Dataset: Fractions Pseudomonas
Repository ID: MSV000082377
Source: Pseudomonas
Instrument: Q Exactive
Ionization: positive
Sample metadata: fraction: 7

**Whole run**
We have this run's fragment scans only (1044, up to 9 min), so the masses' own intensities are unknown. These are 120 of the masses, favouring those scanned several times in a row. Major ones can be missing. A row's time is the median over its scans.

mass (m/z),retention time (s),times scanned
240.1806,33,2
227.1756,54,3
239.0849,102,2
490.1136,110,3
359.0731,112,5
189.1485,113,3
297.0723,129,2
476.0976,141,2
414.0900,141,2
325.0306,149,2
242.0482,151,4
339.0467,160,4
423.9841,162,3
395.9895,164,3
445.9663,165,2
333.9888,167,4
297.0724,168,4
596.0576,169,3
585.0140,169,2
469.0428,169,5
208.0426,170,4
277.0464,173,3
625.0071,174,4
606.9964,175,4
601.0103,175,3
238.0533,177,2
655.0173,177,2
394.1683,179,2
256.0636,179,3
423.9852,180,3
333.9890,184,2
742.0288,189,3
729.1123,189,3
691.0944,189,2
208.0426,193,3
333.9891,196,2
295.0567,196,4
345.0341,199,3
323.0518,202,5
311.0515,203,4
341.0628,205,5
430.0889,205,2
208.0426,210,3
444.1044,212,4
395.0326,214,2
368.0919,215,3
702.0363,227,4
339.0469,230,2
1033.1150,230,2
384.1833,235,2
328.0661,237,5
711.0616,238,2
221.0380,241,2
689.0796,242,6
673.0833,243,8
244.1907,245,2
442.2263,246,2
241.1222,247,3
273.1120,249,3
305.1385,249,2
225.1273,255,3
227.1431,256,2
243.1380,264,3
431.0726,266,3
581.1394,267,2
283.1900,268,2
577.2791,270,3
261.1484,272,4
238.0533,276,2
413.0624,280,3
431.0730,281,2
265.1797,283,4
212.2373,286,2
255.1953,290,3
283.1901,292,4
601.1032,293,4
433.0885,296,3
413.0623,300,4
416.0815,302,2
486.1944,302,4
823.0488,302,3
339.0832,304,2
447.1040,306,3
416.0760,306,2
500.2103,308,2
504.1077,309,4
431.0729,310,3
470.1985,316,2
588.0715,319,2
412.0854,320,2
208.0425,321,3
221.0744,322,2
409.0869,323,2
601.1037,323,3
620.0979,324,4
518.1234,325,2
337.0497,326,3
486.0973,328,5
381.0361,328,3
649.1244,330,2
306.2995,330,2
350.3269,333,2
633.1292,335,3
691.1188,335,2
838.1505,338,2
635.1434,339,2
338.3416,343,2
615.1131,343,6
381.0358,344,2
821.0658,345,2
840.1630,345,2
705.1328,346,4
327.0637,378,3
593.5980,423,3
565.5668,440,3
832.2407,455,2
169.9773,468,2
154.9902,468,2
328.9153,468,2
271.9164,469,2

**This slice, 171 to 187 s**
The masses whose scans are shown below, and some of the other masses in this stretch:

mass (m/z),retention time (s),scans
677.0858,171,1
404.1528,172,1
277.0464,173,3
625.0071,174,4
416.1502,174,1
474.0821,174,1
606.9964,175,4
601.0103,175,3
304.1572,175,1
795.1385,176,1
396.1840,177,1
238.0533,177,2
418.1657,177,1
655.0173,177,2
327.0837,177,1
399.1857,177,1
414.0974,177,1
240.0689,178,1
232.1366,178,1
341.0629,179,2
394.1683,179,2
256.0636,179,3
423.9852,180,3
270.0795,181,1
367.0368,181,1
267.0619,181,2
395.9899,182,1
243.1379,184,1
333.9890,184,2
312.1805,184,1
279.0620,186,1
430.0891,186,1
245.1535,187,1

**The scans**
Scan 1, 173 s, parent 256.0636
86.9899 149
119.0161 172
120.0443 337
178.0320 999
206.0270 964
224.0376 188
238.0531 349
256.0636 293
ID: Assigned product ions: 206.0270 C10H8NO2S+, 178.0320 C9H8NOS+. C11H14NO4S+; most likely C11H13NO4S as [M+H]+. No structure assigned.

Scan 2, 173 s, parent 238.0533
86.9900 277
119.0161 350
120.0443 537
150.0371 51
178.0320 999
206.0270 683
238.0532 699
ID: Elutes with scan 1, and together they fit one molecule, C11H13NO4S, as [M+H]+ there and [M+H-H2O]+ here. So this ion is probably C11H12NO3S+.

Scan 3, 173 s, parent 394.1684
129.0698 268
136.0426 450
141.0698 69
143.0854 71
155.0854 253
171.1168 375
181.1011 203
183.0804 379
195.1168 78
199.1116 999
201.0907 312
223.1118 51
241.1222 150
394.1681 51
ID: C20H28NO5S+; most likely C20H27NO5S as [M+H]+. No structure assigned. Likely class: Carboxylic acids and derivatives.

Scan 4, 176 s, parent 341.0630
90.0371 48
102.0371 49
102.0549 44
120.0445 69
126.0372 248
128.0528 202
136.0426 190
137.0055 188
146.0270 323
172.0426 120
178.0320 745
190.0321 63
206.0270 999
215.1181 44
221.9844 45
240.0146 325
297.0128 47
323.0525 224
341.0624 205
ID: Peaks explained: 240.0146 C10H10NO2S2+, 206.0270 C10H8NO2S+, 178.0320 C9H8NOS+, 146.0270 C5H8NO2S+. C14H17N2O4S2+; most likely C14H16N2O4S2 as [M+H]+. No structure assigned. Likely class: Carboxylic acids and derivatives.

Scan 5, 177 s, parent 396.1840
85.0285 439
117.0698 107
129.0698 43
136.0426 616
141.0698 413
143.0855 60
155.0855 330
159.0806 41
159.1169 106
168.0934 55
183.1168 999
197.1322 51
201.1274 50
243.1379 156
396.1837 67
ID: Fragment formulas: 183.1168 C14H15+, 136.0426 C4H10NO2S+. Best ion formula, uncertain: C20H30NO5S+.
Candidates for C20H29NO5S [M+H]+, with the chance of each: CC(NC(=O)OC(C)(C)C)c1ccc(COS(C)(=O)=O)cc1C=CC1CC1 18% | CSCCC(NC(=O)C=C(C)C=CC1(O)C(C)=CC(=O)CC1(C)C)C(=O)O 4% | other 78%

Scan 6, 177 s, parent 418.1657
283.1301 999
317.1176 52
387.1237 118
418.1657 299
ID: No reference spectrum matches. No confident formula. Precursor loses CH5N to 387.1237.

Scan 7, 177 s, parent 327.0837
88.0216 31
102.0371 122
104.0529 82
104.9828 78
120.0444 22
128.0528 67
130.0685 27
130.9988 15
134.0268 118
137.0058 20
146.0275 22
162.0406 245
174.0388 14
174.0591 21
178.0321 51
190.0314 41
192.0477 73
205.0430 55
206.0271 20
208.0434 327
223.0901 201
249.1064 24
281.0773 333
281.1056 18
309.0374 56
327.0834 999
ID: Assigned product ions: 281.0773 C13H17N2OS2+, 208.0434 C10H10NO2S+. Likely CN(CC1CSC(c2ccccc2O)=N1)C(CS)C(=O)O (C14H18N2O3S2, [M+H]+). Likely class: Carboxylic acids and derivatives.
Candidates for C14H18N2O3S2 [M+H]+, with the chance of each: CN(CC1CSC(c2ccccc2O)=N1)C(CS)C(=O)O 71% | other 29%

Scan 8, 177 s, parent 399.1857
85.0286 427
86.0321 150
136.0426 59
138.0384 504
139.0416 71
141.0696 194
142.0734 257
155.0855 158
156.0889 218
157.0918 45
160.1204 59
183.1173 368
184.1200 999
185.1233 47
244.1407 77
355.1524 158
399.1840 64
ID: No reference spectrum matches. No confident formula. Fragments with one fitting formula: 155.0855 C12H11+, 141.0696 C11H9+, 85.0286 C4H5O2+.

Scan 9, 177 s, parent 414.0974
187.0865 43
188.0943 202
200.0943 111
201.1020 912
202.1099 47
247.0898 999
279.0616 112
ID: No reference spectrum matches. Candidate ion formulas, none certain: C16H20N3O8S+ 0.35.

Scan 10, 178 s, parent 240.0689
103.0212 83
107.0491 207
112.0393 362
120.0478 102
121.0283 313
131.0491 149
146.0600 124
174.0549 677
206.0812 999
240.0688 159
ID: Assigned ions: 206.0812 C11H12NO3+, 174.0549 C10H8NO2+, 112.0393 C5H6NO2+. C11H14NO3S+; most likely C11H13NO3S as [M+H]+. No structure assigned.

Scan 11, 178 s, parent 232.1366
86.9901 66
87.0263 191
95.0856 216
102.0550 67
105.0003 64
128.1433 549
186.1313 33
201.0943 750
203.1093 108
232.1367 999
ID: Best ion formula, uncertain: C11H22NO2S+.

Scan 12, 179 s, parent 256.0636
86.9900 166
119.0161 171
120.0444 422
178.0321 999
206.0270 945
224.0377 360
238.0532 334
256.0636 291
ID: C11H14NO4S+; most likely C11H13NO4S as [M+H]+. No structure assigned.

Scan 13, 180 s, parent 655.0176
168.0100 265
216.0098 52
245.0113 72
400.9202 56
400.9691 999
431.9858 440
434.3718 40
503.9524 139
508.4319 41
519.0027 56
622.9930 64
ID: Likely inorganic or metal-containing ion.

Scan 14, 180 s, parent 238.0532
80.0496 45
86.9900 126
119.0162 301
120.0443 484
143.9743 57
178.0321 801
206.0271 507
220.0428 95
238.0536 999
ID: Appears at about the same time as scan 1, and together they fit one molecule, C11H13NO4S, as [M+H]+ there and [M+H-H2O]+ here. That would make the ion C11H12NO3S+.

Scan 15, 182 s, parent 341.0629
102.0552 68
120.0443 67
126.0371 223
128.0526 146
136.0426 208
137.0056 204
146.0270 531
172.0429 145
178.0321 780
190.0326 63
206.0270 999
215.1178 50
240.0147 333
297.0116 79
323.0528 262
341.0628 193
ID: Fragment formulas: 240.0147 C10H10NO2S2+, 206.0270 C10H8NO2S+, 178.0321 C9H8NOS+, 146.0270 C5H8NO2S+. C14H17N2O4S2+; most likely C14H16N2O4S2 as [M+H]+. No structure assigned. Likely class: Carboxylic acids and derivatives.

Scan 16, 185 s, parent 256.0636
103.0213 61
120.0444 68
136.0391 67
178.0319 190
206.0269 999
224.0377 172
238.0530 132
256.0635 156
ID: C11H14NO4S+; most likely C11H13NO4S as [M+H]+. No structure assigned.

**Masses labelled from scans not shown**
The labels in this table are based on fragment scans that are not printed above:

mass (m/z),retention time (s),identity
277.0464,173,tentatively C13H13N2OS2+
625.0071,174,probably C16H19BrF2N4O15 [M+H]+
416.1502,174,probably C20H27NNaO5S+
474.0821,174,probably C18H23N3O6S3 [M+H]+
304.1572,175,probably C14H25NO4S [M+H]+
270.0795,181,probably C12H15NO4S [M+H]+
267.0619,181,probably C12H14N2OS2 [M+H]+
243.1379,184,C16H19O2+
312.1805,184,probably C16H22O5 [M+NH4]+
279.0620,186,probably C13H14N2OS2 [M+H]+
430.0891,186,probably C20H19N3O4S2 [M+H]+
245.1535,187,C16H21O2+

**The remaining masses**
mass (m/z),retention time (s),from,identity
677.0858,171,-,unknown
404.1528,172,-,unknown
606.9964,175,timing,probably [M+H-H2O]+ of the molecule that gives 625.0071 (C16H19BrF2N4O15)
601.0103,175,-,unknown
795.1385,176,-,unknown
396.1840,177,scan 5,tentatively C20H30NO5S+
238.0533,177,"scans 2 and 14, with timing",probably [M+H-H2O]+ of the molecule that gives 256.0636 (C11H13NO4S)
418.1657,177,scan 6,unknown
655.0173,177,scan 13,probably an inorganic or metal-containing ion
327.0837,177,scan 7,"likely CN(CC1CSC(c2ccccc2O)=N1)C(CS)C(=O)O, C14H18N2O3S2 [M+H]+"
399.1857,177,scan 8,unknown
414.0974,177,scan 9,unknown
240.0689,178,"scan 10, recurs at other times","probably C11H13NO3S [M+H]+ (perhaps background, or a peak's tail)"
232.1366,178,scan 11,tentatively C11H22NO2S+
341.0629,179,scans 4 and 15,probably C14H16N2O4S2 [M+H]+
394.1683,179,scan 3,probably C20H27NO5S [M+H]+
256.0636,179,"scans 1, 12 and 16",probably C11H13NO4S [M+H]+
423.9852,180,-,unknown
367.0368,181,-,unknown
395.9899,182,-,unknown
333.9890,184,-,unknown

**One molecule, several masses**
- At 174 s, 2 masses probably come from one molecule, C16H19BrF2N4O15: 625.0071 [M+H]+ and 606.9964 [M+H-H2O]+.
- At 179 s, 2 masses probably come from one molecule, C11H13NO4S: 256.0636 [M+H]+ and 238.0533 [M+H-H2O]+.